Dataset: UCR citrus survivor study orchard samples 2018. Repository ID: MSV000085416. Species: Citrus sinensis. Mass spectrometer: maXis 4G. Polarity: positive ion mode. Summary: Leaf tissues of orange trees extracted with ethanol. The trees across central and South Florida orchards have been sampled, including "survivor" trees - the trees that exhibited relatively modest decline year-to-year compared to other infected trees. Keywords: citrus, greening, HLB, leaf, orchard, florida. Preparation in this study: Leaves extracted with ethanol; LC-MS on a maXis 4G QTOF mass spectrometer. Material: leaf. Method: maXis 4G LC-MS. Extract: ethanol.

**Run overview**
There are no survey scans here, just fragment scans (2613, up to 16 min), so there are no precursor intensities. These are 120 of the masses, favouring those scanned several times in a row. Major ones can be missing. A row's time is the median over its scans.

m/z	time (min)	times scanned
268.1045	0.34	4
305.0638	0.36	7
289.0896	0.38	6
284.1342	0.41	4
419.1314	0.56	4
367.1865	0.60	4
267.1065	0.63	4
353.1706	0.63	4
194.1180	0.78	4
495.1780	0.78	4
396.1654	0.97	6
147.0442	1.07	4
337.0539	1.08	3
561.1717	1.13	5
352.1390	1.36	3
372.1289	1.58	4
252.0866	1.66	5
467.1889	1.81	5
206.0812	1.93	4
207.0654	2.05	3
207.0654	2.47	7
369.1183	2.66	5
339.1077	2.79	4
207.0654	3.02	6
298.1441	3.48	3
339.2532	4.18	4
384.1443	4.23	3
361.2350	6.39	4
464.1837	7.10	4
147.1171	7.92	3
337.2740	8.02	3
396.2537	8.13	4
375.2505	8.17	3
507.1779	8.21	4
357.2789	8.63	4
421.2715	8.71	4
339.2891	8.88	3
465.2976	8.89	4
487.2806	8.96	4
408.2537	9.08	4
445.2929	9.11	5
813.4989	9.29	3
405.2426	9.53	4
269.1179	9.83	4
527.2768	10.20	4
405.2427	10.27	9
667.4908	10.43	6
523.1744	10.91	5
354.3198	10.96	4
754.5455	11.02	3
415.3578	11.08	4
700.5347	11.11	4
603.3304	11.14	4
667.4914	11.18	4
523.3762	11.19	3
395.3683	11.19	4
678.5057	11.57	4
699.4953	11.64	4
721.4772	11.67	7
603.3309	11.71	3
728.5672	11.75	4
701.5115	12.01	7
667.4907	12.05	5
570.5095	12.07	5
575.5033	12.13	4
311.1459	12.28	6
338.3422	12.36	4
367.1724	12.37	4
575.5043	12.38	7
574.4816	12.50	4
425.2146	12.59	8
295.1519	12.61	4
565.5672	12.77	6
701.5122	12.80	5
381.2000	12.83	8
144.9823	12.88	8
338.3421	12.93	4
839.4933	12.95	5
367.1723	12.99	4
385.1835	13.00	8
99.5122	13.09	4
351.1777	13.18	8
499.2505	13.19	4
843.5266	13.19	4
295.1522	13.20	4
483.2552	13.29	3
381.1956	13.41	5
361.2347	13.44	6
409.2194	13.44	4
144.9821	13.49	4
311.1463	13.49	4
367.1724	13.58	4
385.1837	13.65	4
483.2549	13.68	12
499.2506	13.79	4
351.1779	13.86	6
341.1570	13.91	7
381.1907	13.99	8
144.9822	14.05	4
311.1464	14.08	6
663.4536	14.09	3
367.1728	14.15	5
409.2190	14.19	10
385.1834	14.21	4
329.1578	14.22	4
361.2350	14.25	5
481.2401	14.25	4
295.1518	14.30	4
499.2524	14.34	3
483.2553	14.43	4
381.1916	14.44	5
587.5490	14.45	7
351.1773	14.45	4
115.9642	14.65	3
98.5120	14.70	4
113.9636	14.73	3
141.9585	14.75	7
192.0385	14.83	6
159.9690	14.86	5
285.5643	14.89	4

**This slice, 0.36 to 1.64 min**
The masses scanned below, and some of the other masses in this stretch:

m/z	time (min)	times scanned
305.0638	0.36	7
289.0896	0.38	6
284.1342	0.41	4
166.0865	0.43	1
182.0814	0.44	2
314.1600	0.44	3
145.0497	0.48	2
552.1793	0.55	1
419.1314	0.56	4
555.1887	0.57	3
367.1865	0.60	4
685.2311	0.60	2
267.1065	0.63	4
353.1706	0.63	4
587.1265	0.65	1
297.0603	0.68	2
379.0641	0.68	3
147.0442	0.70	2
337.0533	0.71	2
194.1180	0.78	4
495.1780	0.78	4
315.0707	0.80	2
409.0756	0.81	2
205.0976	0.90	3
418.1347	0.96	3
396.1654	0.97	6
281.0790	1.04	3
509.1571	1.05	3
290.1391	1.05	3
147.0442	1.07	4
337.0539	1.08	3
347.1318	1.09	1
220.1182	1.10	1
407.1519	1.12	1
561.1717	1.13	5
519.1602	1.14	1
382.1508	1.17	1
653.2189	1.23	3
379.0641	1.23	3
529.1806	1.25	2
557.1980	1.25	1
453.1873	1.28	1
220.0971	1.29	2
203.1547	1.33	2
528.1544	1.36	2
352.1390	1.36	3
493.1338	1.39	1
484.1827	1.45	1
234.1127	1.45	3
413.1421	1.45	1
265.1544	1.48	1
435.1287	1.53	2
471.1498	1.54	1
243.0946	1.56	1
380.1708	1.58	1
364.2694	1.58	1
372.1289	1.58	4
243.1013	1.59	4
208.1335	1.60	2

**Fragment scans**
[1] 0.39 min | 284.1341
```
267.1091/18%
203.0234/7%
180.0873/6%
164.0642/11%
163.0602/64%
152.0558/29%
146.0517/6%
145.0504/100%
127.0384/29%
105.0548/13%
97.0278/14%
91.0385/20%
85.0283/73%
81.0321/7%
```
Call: Ion formula C10H22NO8+; adduct and structure open.
Fragment ions:
85.0283: C4H5O2+
91.0385: C3H7O3+
97.0278: C5H5O2+
105.0548: C4H9O3+
127.0384: C6H7O3+
145.0504: C6H9O4+
152.0558: C4H10NO5+
163.0602: C6H11O5+
180.0873: C6H14NO5+

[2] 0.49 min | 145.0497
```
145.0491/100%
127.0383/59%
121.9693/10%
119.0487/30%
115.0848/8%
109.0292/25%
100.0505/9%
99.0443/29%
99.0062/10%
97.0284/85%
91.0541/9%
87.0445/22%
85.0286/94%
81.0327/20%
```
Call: Ion formula C6H9O4+; adduct and structure open.
Fragment ions:
81.0327: C5H5O+
85.0286: C4H5O2+
87.0445: C4H7O2+
97.0284: C5H5O2+
99.0443: C5H7O2+
109.0292: C6H5O2+
127.0383: C6H7O3+
145.0491: C6H9O4+ precursor

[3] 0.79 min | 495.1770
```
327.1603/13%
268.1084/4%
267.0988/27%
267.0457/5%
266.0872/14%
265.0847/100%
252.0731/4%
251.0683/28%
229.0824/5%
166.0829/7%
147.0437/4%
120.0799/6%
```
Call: Ion formula probably C29H28NaO6+.
Fragment ions:
147.0437: C9H7O2+
229.0824: C12H14NaO3+
251.0683: C14H12NaO3+
267.0988: C15H16NaO3+
327.1603: C20H23O4+

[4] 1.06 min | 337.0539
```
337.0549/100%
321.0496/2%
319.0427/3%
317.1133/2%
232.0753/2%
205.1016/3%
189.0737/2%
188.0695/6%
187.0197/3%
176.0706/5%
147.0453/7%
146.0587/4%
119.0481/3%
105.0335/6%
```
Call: Ion formula probably C13H14NaO9+. A better scan would help confirm this.

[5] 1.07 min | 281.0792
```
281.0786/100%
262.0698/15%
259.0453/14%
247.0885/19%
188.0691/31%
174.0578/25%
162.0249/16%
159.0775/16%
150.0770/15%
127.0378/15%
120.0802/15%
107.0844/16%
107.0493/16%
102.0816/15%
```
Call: Low-mass fragments fit 120.0802 C8H10N+, 107.0493 C7H7O+. Possible markers: 120.0802 (phenylalanine immonium).

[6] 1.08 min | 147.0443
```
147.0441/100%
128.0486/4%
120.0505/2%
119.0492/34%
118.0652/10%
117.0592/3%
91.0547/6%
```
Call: Ion formula C9H7O2+; adduct and structure open. A better scan would help confirm this.
Fragment ions:
91.0547: C7H7+
119.0492: C8H7O+
147.0441: C9H7O2+ precursor

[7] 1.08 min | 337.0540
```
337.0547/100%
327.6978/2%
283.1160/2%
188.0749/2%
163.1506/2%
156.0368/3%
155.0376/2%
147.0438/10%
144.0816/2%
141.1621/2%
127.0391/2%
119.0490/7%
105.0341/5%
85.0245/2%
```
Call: Ion formula probably C13H14NaO9+. A better scan would help confirm this.

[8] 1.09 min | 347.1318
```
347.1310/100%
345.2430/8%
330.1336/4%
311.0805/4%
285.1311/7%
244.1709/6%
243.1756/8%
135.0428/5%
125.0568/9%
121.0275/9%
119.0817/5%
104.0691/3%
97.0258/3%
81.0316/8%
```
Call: No confident match or formula.

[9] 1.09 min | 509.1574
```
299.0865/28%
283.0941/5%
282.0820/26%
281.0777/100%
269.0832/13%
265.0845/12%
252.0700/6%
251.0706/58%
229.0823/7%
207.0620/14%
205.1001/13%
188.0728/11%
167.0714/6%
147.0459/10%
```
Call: Reads as metal adduct ion.

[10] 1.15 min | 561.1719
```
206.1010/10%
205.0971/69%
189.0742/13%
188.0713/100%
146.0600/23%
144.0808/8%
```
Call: Low-mass fragments fit 144.0808 C10H10N+. Ranked ion formulas (unconfirmed): C18H35N4O12P2+, score 0.12.

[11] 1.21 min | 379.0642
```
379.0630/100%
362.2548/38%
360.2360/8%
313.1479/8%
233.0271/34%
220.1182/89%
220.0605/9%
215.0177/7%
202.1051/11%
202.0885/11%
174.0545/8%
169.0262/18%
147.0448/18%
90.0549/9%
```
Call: Ion formula C15H16NaO10+; adduct and structure open.

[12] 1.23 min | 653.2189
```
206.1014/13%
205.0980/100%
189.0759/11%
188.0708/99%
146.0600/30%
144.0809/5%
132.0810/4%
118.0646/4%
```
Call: Ranked ion formulas (unconfirmed): C29H37N2O15+, score 0.15.

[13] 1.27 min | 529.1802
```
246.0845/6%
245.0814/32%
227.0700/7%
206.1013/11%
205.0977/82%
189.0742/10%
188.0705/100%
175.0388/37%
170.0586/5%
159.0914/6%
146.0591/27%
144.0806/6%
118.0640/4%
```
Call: Low-mass fragments fit 159.0914 C10H11N2+, 144.0806 C10H10N+.

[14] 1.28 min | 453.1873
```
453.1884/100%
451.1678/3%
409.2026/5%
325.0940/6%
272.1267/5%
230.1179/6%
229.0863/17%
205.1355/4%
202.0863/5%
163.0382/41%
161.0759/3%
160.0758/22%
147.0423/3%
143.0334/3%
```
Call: Likely formula C21H28N2O9 ([M+H]+, ion C21H29N2O9+). A better scan would help confirm this.
Fragment ions:
143.0334: C6H7O4+
160.0758: C10H10NO+
163.0382: C9H7O3+
202.0863: C12H12NO2+
229.0863: C14H13O3+
230.1179: C14H16NO2+
272.1267: C16H18NO3+
325.0940: C18H15NO5+•
453.1884: C21H29N2O9+ precursor
Possible structures for C21H28N2O9 [M+H]+ (probability):
CN(C)CCc1c[nH]c2ccc(OC3OC(COC(=O)CC(=O)O)C(O)C(O)C3O)cc12 (in silico): 0.10
CN(C)CCc1c[nH]c2cccc(OC3OC(COC(=O)CC(=O)O)C(O)C(O)C3O)c12 (in silico): 0.05
something else: 0.85

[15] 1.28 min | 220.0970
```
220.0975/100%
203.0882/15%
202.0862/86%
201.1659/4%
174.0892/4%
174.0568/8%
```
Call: Ion formula C12H14NO3+; adduct and structure open. A better scan would help confirm this.
Fragment ions:
202.0862: C12H12NO2+
220.0975: C12H14NO3+ precursor

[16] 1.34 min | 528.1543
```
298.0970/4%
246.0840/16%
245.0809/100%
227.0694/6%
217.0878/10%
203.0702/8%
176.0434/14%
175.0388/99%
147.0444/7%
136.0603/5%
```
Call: Ion formula probably C23H30NO11S+.
Fragment ions:
136.0603: C4H10NO4+
147.0444: C9H7O2+
175.0388: C10H7O3+
203.0702: C12H11O3+
227.0694: C14H11O3+
245.0809: C14H13O4+
298.0970: C10H20NO7S+

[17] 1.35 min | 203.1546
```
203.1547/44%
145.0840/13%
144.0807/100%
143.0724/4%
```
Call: Ion formula C13H19N2+; adduct and structure open.
Fragment ions:
144.0807: C10H10N+
203.1547: C13H19N2+ precursor

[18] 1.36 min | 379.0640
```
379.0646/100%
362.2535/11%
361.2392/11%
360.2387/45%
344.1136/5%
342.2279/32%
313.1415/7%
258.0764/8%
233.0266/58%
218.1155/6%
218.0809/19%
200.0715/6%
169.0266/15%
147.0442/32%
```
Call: Tentatively Coumaroyl + C6H9O8, O=C(C=Cc1ccc(O)cc1)OC(C(=O)O)C(O)C(O)C(O)C(=O)O or a related isomer (C15H16O10, [M+Na]+).

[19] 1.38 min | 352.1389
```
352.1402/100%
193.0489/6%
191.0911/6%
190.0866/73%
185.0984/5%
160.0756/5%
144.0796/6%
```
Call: Likely formula C17H21NO7 ([M+H]+, ion C17H22NO7+).
Fragment ions:
160.0756: C10H10NO+
190.0866: C11H12NO2+
193.0489: C10H9O4+
352.1402: C17H22NO7+ precursor
Possible structures for C17H21NO7 [M+H]+ (probability):
Cn1c(=O)cc(COC2OC(CO)C(O)C(O)C2O)c2ccccc21 (in silico): 0.12
Cn1c(COC2OC(CO)C(O)C(O)C2O)cc(=O)c2ccccc21 (in silico): 0.09
something else: 0.79

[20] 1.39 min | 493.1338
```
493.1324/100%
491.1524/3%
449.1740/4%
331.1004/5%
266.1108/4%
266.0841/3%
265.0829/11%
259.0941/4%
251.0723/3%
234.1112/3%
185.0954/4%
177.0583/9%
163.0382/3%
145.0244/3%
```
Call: Ion formula probably C21H26NaO12+. A better scan would help confirm this.

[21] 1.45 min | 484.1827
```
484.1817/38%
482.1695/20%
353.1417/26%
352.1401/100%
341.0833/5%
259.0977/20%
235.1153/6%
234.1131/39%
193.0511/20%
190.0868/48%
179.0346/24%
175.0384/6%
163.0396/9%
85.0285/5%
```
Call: Ion formula probably C22H30NO11+. A better scan would help confirm this.
Fragment ions:
85.0285: C4H5O2+
163.0396: C9H7O3+
175.0384: C10H7O3+
179.0346: C9H7O4+
190.0868: C11H12NO2+
193.0511: C13H7NO+•
234.1131: C13H16NO3+
259.0977: C15H15O4+
352.1401: C17H22NO7+
484.1817: C22H30NO11+ precursor

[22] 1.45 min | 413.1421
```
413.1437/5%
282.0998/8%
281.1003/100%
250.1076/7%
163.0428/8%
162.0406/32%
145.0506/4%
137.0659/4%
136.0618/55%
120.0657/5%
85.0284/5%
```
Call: [M+H]+ of C15H20N6O8, probably N6-Threonylcarbamoyladenosine, CC(O)C(NC(=O)Nc1ncnc2c1ncn2C1OC(CO)C(O)C1O)C(=O)O. Likely class: Purine nucleosides.
Fragment ions:
85.0284: C4H5O2+
120.0657: C4H10NO3+ (piece *NC(C(=O)O)C(C)O)
136.0618: C5H6N5+ protonated adenine
145.0506: C7H5N4+
282.0998: C14H12N5O2+
413.1437: C15H21N6O8+ precursor
Possible structures for C15H20N6O8 [M+H]+ (probability):
N6-Threonylcarbamoyladenosine, CC(O)C(NC(=O)Nc1ncnc2c1ncn2C1OC(CO)C(O)C1O)C(=O)O: 0.72
something else: 0.28

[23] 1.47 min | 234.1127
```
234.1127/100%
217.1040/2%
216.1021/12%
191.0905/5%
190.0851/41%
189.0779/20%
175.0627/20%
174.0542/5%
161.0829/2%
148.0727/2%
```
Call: Likely formula C13H15NO3 ([M+H]+, ion C13H16NO3+). Likely class: Quinolines and derivatives.
Fragment ions:
174.0542: C10H8NO2+
175.0627: C10H9NO2+•
189.0779: C11H11NO2+•
216.1021: C13H14NO2+
234.1127: C13H16NO3+ precursor
Possible structures for C13H15NO3 [M+H]+ (probability):
6-hydroxy-2-[(2S)-2-hydroxypropyl]-1-methylquinolin-4-one, CC(O)Cc1cc(=O)c2cc(O)ccc2n1C: 0.29
something else: 0.71

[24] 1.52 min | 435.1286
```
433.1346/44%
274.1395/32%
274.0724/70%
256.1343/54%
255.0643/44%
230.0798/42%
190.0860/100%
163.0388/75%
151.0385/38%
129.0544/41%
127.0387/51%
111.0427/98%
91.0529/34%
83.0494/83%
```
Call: Ion formula C21H23O10+; adduct and structure open. A better scan would help confirm this.

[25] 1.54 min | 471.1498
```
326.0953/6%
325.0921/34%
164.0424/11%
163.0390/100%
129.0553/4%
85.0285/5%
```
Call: Likely formula C21H26O12 ([M+H]+, ion C21H27O12+).
Fragment ions:
85.0285: C4H5O2+
129.0553: C6H9O3+
163.0390: C9H7O3+
325.0921: C15H17O8+
Possible structures for C21H26O12 [M+H]+ (probability):
CC1OC(OCC2OC(Oc3ccc4ccc(=O)oc4c3)C(O)C(O)C2O)C(O)C(O)C1O: 0.43
CC1OC(OC2C(Oc3ccc4ccc(=O)oc4c3)OC(CO)C(O)C2O)C(O)C(O)C1O: 0.06
something else: 0.51

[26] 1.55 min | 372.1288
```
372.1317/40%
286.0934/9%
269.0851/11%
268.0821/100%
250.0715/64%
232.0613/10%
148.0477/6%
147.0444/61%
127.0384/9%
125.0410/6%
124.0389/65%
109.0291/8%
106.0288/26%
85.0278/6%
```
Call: Likely formula C16H21NO9 ([M+H]+, ion C16H22NO9+).
Fragment ions:
85.0278: C4H5O2+
106.0288: C6H4NO+
109.0291: C6H5O2+
124.0389: C6H6NO2+
127.0384: C6H7O3+
147.0444: C9H7O2+
250.0715: C12H12NO5+
268.0821: C12H14NO6+
286.0934: C12H16NO7+
372.1317: C16H22NO9+ precursor
Possible structures for C16H21NO9 [M+H]+ (probability):
CC(C)(OC1OC(COC(=O)c2cccnc2)C(O)C(O)C1O)C(=O)O (in silico): 0.13
something else: 0.87

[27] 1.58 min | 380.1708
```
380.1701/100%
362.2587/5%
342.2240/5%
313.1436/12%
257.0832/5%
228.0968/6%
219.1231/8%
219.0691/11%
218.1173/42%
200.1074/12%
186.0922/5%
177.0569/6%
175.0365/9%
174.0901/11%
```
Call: Ion formula probably C19H26NO7+.

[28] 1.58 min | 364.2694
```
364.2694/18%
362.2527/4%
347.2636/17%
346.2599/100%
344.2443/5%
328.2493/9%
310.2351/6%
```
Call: Likely formula C18H37NO6 ([M+H]+, ion C18H38NO6+).
Fragment ions:
328.2493: C18H34NO4+
346.2599: C18H36NO5+
364.2694: C18H38NO6+ precursor
Possible structures for C18H37NO6 [M+H]+ (probability):
OCCCC(O)CCCCCCCCC(O)C1NC(CO)C(O)C1O: 0.11
OCCCC(O)C(O)CCCCCCCCC1NC(CO)C(O)C1O: 0.04
OCCCCC(O)CCCCCCCC(O)C1NC(CO)C(O)C1O (in silico): 0.04
something else: 0.81

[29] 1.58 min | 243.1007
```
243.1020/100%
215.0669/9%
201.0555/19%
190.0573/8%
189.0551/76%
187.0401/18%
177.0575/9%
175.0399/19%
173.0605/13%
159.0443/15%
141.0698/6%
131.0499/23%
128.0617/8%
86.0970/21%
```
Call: Low-mass fragments fit 141.0698 C11H9+, 86.0970 C5H12N+. Possible markers: 86.0970 (leucine or isoleucine immonium).

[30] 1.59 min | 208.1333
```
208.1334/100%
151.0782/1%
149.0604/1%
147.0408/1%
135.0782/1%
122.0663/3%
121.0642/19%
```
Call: Ion formula C12H18NO2+; adduct and structure open. A better scan would help confirm this.
Fragment ions:
121.0642: C8H9O+
149.0604: C9H9O2+
208.1334: C12H18NO2+ precursor
Possible structures for C12H18NO2 [M]+ (probability):
COc1ccc(C(=O)C[N+](C)(C)C)cc1 (in silico): 0.13
something else: 0.87

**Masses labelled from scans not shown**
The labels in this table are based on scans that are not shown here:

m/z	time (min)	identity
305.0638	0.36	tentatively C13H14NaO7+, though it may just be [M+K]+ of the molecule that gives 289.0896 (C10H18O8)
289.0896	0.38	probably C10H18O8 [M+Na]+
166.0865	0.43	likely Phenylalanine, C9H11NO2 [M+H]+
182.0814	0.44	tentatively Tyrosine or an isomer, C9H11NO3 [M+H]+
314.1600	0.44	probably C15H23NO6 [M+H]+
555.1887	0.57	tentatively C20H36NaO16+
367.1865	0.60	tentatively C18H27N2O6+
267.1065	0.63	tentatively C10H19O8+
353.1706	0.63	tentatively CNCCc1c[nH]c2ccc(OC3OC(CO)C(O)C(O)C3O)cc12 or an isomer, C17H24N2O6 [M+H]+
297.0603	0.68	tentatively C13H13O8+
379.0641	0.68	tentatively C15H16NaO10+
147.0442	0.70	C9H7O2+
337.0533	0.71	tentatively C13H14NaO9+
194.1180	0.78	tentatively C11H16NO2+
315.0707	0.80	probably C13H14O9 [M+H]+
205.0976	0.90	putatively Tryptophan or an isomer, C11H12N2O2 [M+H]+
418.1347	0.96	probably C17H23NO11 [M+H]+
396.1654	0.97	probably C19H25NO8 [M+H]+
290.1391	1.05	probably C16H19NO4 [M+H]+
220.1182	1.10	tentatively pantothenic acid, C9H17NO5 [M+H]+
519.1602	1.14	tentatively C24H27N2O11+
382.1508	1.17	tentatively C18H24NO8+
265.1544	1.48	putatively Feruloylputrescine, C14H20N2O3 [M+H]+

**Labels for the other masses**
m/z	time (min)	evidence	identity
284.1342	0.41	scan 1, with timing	probably [M+NH4]+ of the molecule that gives 289.0896 (C10H18O8)
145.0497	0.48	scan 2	C6H9O4+
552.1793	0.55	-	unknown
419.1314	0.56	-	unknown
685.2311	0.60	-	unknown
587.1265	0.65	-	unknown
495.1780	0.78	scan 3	tentatively C29H28NaO6+
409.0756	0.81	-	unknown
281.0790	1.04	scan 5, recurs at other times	unknown (perhaps background, or a peak's tail)
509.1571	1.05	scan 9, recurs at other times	probably a metal adduct ion (perhaps background, or a peak's tail)
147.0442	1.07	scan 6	probably C9H7O2+
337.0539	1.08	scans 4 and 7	tentatively C13H14NaO9+
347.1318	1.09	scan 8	unknown
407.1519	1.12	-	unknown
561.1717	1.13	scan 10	unknown
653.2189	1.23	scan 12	unknown
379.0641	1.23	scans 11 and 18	tentatively Coumaroyl + C6H9O8 or an isomer, C15H16O10 [M+Na]+
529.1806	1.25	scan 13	unknown
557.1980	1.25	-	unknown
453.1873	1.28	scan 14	probably C21H28N2O9 [M+H]+
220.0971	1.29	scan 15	probably C12H14NO3+
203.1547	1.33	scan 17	C13H19N2+
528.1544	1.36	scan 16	tentatively C23H30NO11S+
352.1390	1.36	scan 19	probably C17H21NO7 [M+H]+
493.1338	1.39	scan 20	tentatively C21H26NaO12+
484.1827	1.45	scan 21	tentatively C22H30NO11+
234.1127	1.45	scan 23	probably C13H15NO3 [M+H]+
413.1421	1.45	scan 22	likely N6-Threonylcarbamoyladenosine, C15H20N6O8 [M+H]+
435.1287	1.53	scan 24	probably C21H23O10+
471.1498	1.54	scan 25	probably C21H26O12 [M+H]+
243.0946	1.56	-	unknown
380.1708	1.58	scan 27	tentatively C19H26NO7+
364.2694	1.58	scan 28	probably C18H37NO6 [M+H]+
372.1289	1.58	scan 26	probably C16H21NO9 [M+H]+
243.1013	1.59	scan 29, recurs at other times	unknown (perhaps background, or a peak's tail)
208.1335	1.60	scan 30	probably C12H18NO2+

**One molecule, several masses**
- At 0.38 min, 2 masses probably come from one molecule, C10H18O8: 289.0896 [M+Na]+ and 284.1342 [M+NH4]+.